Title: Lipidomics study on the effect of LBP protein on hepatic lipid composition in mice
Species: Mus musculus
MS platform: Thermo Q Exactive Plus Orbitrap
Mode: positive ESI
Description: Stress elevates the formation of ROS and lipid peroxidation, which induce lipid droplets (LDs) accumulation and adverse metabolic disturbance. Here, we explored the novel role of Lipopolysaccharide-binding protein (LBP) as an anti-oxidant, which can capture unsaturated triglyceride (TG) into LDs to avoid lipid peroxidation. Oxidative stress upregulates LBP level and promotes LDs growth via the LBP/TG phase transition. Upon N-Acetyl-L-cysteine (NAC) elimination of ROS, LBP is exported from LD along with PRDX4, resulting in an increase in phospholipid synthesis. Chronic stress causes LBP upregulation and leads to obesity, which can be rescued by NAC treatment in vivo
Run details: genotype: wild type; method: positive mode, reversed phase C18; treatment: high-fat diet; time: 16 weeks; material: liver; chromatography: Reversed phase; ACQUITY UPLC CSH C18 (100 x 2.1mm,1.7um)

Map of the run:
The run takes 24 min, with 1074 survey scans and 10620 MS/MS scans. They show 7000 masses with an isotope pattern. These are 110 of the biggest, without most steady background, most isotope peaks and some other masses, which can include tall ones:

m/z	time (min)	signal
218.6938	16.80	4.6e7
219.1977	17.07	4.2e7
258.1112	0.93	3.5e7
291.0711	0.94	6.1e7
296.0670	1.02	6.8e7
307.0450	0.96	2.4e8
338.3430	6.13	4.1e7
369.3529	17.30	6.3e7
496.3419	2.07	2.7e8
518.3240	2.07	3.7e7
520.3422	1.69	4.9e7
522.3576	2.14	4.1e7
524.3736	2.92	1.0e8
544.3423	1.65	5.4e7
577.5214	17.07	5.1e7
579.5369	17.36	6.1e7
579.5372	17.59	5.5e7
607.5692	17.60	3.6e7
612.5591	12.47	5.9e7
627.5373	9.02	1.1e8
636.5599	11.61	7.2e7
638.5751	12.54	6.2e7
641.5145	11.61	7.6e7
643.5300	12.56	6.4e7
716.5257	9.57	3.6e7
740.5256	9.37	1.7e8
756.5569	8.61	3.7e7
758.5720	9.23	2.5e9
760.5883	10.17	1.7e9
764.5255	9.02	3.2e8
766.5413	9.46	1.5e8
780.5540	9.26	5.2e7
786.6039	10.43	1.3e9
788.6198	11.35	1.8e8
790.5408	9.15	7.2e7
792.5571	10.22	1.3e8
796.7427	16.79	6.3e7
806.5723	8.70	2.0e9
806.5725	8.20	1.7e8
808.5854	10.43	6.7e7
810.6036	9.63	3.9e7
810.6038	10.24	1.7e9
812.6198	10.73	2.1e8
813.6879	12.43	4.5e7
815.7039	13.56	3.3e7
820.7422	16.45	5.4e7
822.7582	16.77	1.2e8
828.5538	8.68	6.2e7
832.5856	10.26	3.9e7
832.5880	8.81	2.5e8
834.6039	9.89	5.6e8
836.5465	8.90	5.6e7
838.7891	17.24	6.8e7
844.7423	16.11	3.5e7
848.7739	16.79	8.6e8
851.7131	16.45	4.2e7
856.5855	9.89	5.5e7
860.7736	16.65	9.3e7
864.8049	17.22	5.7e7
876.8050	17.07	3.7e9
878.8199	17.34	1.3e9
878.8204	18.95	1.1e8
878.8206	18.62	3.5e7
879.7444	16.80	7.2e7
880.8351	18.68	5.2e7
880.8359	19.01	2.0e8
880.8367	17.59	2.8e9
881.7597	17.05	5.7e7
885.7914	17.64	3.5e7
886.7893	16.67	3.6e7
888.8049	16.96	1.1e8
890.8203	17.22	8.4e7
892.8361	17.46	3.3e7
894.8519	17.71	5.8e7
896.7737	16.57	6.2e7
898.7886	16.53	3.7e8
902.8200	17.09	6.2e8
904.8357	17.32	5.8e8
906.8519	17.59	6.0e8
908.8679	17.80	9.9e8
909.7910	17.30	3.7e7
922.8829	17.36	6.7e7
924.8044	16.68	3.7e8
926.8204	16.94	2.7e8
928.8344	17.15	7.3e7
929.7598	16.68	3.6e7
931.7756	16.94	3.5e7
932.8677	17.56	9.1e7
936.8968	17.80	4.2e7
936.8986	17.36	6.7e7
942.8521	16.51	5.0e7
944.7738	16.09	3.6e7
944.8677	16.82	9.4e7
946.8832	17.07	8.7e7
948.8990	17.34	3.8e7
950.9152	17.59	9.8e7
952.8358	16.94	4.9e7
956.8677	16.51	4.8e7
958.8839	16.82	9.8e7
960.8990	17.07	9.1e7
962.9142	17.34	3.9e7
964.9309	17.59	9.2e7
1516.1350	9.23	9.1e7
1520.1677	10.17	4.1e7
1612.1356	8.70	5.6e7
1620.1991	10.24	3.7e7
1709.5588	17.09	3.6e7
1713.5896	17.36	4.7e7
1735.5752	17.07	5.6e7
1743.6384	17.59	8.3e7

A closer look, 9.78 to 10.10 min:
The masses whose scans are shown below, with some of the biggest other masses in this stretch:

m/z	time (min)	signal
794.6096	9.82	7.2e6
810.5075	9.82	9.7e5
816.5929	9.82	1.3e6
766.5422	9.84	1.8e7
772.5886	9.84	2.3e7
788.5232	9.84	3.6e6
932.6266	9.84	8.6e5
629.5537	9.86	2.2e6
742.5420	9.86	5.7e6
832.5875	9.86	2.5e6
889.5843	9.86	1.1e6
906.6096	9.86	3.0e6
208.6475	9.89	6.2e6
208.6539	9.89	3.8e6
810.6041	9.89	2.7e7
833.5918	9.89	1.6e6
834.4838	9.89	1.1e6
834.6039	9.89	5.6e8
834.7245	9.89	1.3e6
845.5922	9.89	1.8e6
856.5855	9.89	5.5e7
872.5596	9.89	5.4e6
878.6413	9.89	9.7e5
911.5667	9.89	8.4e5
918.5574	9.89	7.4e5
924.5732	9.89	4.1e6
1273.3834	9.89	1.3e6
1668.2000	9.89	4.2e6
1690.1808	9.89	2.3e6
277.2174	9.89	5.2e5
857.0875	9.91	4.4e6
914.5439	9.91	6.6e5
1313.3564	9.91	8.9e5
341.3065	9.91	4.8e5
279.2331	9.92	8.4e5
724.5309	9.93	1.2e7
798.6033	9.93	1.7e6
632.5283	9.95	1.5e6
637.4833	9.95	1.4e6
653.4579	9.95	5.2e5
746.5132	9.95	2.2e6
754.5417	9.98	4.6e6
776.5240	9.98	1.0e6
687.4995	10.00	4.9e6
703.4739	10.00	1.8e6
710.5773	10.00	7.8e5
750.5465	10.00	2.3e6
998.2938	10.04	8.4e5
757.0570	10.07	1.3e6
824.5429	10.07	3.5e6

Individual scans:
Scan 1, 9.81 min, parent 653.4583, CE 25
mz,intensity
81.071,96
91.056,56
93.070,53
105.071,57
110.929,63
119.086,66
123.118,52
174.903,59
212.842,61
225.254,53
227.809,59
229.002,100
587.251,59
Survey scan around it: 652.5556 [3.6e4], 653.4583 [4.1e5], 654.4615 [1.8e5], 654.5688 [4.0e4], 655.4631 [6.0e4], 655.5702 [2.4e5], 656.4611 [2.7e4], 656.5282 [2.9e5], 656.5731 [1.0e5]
The ion is C39H66KO5+. Another ion of the same compound would help confirm this.

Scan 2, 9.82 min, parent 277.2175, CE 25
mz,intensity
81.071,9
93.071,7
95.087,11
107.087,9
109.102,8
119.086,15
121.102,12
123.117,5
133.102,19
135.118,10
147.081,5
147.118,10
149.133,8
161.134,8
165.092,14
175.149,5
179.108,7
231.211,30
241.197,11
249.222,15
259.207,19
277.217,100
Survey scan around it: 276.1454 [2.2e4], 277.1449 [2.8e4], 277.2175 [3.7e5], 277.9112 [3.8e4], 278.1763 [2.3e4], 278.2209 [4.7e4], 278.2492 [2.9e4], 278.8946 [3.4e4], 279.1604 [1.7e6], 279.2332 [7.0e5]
The ion is C18H29O2+.
Peak formulas, by exact mass:
277.217 precursor
241.197 C18H25+
179.108 C11H15O2+
175.149 C13H19+
165.092 C10H13O2+
161.134 C12H17+
149.133 C11H17+
147.118 C11H15+
147.081 C10H11O+
135.118 C10H15+
133.102 C10H13+
123.117 C9H15+
121.102 C9H13+
119.086 C9H11+
109.102 C8H13+
107.087 C8H11+
95.087 C7H11+
93.071 C7H9+
81.071 C6H9+

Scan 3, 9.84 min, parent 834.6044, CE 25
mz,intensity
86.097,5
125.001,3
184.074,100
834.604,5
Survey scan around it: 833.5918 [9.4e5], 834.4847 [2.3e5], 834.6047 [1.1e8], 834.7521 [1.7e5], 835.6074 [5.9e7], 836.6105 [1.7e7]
Likely formula C48H84NO8P ([M+H]+, ion C48H85NO8P+). Class: Glycerophospholipids.
Peak formulas, by exact mass:
834.604 precursor
184.074 C5H15NO4P+
86.097 C5H12N+

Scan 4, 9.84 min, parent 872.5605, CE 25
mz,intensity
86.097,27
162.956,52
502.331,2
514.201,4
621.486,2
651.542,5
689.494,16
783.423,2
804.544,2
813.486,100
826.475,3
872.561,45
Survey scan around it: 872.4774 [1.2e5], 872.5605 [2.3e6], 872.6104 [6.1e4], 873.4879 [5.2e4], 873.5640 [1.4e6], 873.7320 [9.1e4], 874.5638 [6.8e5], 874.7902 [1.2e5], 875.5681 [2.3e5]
Comes out with scan 3, and the two masses fit one molecule, C48H84NO8P, as [M+H]+ there and [M+K]+ here. That would make the ion C48H84KNO8P+.

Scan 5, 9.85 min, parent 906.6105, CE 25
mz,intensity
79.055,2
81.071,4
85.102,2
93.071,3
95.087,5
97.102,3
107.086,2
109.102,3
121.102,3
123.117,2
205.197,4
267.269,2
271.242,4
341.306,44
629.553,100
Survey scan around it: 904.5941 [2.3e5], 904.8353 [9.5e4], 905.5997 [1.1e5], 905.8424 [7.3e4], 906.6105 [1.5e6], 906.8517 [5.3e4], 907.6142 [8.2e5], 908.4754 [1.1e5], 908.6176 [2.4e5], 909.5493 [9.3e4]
[M+NH4]+ of PI 38:3, C47H85O13P (rule-based lipid annotation).
Peak formulas, by exact mass:
629.553 C41H73O4+
95.087 C7H11+

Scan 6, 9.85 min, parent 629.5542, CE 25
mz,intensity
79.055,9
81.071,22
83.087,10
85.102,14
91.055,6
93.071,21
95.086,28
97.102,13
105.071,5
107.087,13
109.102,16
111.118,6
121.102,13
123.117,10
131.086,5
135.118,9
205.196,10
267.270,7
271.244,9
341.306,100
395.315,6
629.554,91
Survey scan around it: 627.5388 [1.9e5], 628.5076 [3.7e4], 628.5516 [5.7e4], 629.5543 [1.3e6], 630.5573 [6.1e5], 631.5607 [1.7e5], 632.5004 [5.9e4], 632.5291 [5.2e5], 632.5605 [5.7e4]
Comes out with scan 5, which has this ion among its fragments, so it may be a piece formed before the scan. Without that clue: Best ion formula, uncertain: C41H73O4+.
Peak formulas, by exact mass:
629.554 precursor
271.244 C20H31+
267.270 C18H35O+
135.118 C10H15+
131.086 C10H11+
123.117 C9H15+
121.102 C9H13+
111.118 C8H15+
109.102 C8H13+
107.087 C8H11+
105.071 C8H9+
97.102 C7H13+
95.086 C7H11+
93.071 C7H9+
91.055 C7H7+
85.102 C6H13+
83.087 C6H11+
81.071 C6H9+
79.055 C6H7+

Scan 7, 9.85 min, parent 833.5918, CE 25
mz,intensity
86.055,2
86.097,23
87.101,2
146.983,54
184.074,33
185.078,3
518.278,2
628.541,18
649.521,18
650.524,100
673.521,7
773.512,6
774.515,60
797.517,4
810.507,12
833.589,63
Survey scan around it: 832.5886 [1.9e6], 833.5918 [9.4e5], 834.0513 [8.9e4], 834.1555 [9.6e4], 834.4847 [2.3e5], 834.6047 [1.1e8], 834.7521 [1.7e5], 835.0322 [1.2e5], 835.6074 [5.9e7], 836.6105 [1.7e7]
Likely the lipid PC 38:4 (C46H84NO8P, [M+Na]+). What was isolated is the M+1 isotope of that ion.

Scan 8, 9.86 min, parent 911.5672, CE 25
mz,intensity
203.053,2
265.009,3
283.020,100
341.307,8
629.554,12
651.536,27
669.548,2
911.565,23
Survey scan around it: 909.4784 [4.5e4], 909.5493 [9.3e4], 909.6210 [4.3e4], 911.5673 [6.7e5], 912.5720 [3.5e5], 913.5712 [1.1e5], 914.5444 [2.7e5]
Comes out with scan 5, and together they fit one molecule, C47H85O13P, as [M+NH4]+ there and [M+Na]+ here. That would make the ion C47H85NaO13P+.

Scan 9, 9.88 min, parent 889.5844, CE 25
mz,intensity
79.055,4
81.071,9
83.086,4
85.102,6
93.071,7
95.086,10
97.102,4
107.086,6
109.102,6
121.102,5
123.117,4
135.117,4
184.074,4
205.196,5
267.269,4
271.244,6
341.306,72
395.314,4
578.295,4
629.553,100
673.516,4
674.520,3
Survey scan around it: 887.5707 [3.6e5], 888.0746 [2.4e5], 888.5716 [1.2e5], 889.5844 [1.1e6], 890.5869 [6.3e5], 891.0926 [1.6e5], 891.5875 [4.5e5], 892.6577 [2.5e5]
Appears at about the same time as scan 5, and the two masses fit one molecule, C47H85O13P, as [M+NH4]+ there and [M+H]+ here. That would make the ion C47H86O13P+.

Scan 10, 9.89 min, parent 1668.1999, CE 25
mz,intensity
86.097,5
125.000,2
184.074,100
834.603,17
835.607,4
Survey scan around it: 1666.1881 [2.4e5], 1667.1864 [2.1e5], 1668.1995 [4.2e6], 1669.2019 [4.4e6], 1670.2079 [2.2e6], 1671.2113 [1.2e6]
Appears at about the same time as scan 3, and the two masses fit one molecule, C48H84NO8P, as [M+H]+ there and [2M+H]+ here. A weak lead: PC 40:6, C48H84NO8P, [2M+H]+. Another ion of the same compound would help confirm this.
Peak formulas, by exact mass:
184.074 C5H15NO4P+
86.097 C5H12N+

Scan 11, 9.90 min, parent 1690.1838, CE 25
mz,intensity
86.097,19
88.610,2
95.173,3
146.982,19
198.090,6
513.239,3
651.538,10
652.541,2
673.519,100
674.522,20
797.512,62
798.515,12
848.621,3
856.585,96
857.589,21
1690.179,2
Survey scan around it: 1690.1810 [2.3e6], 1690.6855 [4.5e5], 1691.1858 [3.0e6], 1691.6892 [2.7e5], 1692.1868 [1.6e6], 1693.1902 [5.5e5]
Comes out with scan 10, and the two masses fit one molecule, C48H84NO8P, as [2M+H]+ there and [2M+Na]+ here. The ion is then C96H168N2NaO16P2+.

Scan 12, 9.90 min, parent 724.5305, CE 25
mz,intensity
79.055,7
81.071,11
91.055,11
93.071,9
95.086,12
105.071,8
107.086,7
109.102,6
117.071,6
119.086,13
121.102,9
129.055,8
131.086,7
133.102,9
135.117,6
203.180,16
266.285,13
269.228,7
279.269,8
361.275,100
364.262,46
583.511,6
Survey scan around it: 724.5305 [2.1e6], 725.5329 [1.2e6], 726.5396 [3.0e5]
The ion is C41H75NO7P+.

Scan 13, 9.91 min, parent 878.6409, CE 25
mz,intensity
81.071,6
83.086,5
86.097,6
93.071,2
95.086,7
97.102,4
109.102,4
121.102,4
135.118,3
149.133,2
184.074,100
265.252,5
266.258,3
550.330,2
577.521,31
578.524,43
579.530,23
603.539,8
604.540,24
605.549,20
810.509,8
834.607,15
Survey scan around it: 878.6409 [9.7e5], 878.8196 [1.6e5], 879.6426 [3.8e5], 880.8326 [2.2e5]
Small ions: 95.086 C7H11+, 86.097 C5H12N+, 83.086 C6H11+, 81.071 C6H9+. No confident formula. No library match.

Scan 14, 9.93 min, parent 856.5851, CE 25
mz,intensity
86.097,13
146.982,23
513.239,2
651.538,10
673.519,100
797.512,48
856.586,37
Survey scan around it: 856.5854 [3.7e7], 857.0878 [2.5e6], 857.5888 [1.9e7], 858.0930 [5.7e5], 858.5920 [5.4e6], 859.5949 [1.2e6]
Comes out with scan 3, and together they fit one molecule, C48H84NO8P, as [M+H]+ there and [M+Na]+ here. A weak lead: PC 40:6, C48H84NO8P, [M+Na]+.
Peak formulas, by exact mass:
856.586 precursor
673.519 C36H75NaO7P+
146.982 C2H5NaO4P+
86.097 C5H12N+

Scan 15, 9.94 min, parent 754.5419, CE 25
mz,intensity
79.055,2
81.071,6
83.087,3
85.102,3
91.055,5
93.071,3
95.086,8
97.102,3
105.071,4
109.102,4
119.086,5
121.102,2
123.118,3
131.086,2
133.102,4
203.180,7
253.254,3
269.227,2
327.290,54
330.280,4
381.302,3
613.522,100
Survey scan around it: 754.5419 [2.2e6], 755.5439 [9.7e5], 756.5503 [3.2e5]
Lipid: PE 37:4 (C42H76NO8P, [M+H]+).
Peak formulas, by exact mass:
203.180 C15H23+
119.086 C9H11+
109.102 C8H13+
95.086 C7H11+
91.055 C7H7+
81.071 C6H9+

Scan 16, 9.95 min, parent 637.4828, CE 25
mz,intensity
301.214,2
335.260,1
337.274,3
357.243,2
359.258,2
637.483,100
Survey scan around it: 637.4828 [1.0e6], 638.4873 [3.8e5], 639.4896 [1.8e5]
Comes out with scan 1, and together they fit one molecule, C39H66O5, as [M+K]+ there and [M+Na]+ here. The ion is then C39H66NaO5+.
Peak formulas, by exact mass:
637.483 precursor
359.258 C21H36NaO3+
357.243 C21H34NaO3+
337.274 C19H38NaO3+

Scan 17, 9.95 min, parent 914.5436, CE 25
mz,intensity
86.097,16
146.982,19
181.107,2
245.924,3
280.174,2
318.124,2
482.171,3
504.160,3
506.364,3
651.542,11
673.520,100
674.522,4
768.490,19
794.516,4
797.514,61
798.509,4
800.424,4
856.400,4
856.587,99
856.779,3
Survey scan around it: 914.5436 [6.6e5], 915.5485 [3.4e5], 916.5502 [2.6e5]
Neutral losses: C6H10O4 to 768.490. Small ions: 86.097 C5H12N+. Possible markers: 86.097 (leucine or isoleucine immonium). No confident formula. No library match.

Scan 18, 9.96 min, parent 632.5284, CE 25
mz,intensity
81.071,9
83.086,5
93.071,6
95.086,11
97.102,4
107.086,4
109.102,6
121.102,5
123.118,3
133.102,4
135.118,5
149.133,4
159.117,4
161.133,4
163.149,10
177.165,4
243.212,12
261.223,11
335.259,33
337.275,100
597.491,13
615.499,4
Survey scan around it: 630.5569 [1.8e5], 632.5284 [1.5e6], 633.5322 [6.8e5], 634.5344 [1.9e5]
Comes out with scan 16, and the two masses fit one molecule, C39H66O5, as [M+Na]+ there and [M+NH4]+ here. [M+NH4]+ of DG 18:2_18:3, C39H66O5 (rule-based lipid annotation).
Peak formulas, by exact mass:
597.491 C39H65O4+
261.223 C18H29O+
177.165 C13H21+
163.149 C12H19+
149.133 C11H17+
135.118 C10H15+
133.102 C10H13+
121.102 C9H13+
109.102 C8H13+
107.086 C8H11+
95.086 C7H11+
93.071 C7H9+
83.086 C6H11+
81.071 C6H9+

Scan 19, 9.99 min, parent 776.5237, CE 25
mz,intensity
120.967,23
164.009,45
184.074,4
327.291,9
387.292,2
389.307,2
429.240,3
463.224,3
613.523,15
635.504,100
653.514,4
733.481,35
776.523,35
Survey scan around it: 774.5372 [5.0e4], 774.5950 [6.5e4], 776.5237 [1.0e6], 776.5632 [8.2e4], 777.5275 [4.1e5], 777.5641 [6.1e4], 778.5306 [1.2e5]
Appears at about the same time as scan 15, and the two masses fit one molecule, C42H76NO8P, as [M+H]+ there and [M+Na]+ here. That would make the ion C42H76NNaO8P+.
Peak formulas, by exact mass:
776.523 precursor
635.504 C40H68NaO4+
164.009 C2H8NNaO4P+

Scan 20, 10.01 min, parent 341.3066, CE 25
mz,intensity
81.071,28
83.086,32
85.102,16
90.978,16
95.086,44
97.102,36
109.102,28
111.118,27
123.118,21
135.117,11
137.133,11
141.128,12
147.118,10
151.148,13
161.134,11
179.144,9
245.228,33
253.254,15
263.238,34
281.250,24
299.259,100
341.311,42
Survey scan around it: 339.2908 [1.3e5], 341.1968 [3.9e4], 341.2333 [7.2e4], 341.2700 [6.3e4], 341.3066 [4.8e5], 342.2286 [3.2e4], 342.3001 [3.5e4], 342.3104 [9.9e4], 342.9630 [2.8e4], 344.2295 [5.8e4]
The ion is C21H41O3+. May be an in-source fragment.
Peak formulas, by exact mass:
341.311 precursor
281.250 C18H33O2+
245.228 C18H29+
179.144 C12H19O+
161.134 C12H17+
147.118 C11H15+
141.128 C9H17O+
137.133 C10H17+
123.118 C9H15+
111.118 C8H15+
109.102 C8H13+
97.102 C7H13+
95.086 C7H11+
85.102 C6H13+
83.086 C6H11+
81.071 C6H9+

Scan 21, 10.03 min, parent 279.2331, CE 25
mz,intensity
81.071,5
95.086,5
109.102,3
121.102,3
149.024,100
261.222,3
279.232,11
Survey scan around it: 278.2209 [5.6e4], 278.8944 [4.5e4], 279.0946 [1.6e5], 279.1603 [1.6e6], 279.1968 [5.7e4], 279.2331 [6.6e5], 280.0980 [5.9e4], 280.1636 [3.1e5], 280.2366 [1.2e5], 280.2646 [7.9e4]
The ion is C18H31O2+. Much of the strong signal is not assigned to this ion. The spectrum may be mixed.

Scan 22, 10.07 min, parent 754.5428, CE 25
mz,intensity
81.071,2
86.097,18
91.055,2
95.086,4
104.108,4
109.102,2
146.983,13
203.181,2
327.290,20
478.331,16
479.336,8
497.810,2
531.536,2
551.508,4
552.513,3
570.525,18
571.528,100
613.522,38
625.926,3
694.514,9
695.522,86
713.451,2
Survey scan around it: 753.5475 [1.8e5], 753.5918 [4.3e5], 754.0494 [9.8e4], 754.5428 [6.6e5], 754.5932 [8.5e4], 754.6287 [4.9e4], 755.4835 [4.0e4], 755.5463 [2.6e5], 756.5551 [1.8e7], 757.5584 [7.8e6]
Likely formula C42H76NO8P ([M+H]+, ion C42H77NO8P+). Class: Glycerophospholipids. A better scan would help confirm this.
Peak formulas, by exact mass:
613.522 C40H69O4+
571.528 C35H72O3P+
551.508 C35H67O4+
95.086 C7H11+
86.097 C5H12N+

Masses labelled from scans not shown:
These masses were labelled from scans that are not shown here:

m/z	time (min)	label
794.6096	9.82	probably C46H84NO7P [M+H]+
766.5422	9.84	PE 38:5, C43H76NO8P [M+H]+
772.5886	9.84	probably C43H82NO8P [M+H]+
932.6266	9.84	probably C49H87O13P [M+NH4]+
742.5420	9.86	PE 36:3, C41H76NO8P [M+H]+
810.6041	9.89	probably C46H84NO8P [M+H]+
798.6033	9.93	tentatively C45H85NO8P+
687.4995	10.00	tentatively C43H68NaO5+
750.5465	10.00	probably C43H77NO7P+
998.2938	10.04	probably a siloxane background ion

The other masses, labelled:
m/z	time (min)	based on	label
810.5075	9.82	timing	probably [M+2Na-H]+ of the molecule that gives 766.5422 (PE 38:5)
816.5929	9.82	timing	probably [M+Na]+ of the molecule that gives 794.6096 (C46H84NO7P)
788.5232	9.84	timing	probably [M+Na]+ of the molecule that gives 766.5422 (PE 38:5)
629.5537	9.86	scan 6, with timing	C41H73O4+, probably an in-source fragment of the molecule that gives 906.6096 (PI 38:3)
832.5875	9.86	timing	probably [M+Na]+ of the molecule that gives 810.6041 (C46H84NO8P)
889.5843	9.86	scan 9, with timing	probably [M+H]+ of the molecule that gives 906.6096 (PI 38:3)
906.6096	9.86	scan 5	PI 38:3, C47H85O13P [M+NH4]+
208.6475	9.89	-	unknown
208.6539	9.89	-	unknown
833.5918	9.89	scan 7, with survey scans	probably an isotope peak of 832.5875
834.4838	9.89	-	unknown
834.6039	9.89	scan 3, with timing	probably [M+H]+ of the molecule that gives 856.5855 (tentatively PC 40:6)
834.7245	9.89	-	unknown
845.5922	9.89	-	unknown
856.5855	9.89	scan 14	tentatively PC 40:6, C48H84NO8P [M+Na]+
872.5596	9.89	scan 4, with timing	probably [M+K]+ of the molecule that gives 856.5855 (tentatively PC 40:6)
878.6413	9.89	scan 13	unknown
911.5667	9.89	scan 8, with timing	probably [M+Na]+ of the molecule that gives 906.6096 (PI 38:3)
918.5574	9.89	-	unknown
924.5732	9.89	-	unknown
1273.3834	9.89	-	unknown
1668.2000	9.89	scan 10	tentatively PC 40:6, C48H84NO8P [2M+H]+
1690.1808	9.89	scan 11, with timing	probably [2M+Na]+ of the molecule that gives 856.5855 (tentatively PC 40:6)
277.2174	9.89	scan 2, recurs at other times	C18H29O2+ (perhaps background, or a peak's tail)
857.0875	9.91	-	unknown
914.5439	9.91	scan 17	unknown
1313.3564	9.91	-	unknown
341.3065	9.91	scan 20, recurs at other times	C21H41O3+ (perhaps background, or a peak's tail)
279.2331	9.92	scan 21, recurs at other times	probably C18H31O2+ (the spectrum may be mixed) (perhaps background, or a peak's tail)
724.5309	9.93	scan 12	probably C41H75NO7P+
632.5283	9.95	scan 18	DG 18:2_18:3, C39H66O5 [M+NH4]+
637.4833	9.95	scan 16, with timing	probably [M+Na]+ of the molecule that gives 632.5283 (DG 18:2_18:3)
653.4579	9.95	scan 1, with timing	probably [M+K]+ of the molecule that gives 632.5283 (DG 18:2_18:3)
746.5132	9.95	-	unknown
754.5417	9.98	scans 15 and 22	PE 37:4, C42H76NO8P [M+H]+
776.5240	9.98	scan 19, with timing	probably [M+Na]+ of the molecule that gives 754.5417 (PE 37:4)
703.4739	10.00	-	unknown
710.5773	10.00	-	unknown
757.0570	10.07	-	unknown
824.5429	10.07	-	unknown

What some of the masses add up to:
- At 9.82 min, 2 masses probably come from one molecule, C46H84NO7P: 794.6096 [M+H]+ and 816.5929 [M+Na]+.
- At 9.84 min, 3 masses probably come from one molecule, PE 38:5 (C43H76NO8P): 766.5422 [M+H]+, 788.5232 [M+Na]+ and 810.5075 [M+2Na-H]+.
- At 9.86 min, 4 masses probably come from one molecule, PI 38:3 (C47H85O13P): 906.6096 [M+NH4]+, 889.5843 [M+H]+, 911.5667 [M+Na]+ and 629.5537 fragment.
- At 9.89 min, 4 masses probably come from one molecule, tentatively PC 40:6 (C48H84NO8P): 856.5855 [M+Na]+, 834.6039 [M+H]+, 872.5596 [M+K]+ and 1690.1808 [2M+Na]+.
- At 9.89 min, 2 masses probably come from one molecule, C46H84NO8P: 810.6041 [M+H]+ and 832.5875 [M+Na]+.
- At 9.95 min, 3 masses probably come from one molecule, DG 18:2_18:3 (C39H66O5): 632.5283 [M+NH4]+, 637.4833 [M+Na]+ and 653.4579 [M+K]+.
- At 9.98 min, 2 masses probably come from one molecule, PE 37:4 (C42H76NO8P): 754.5417 [M+H]+ and 776.5240 [M+Na]+.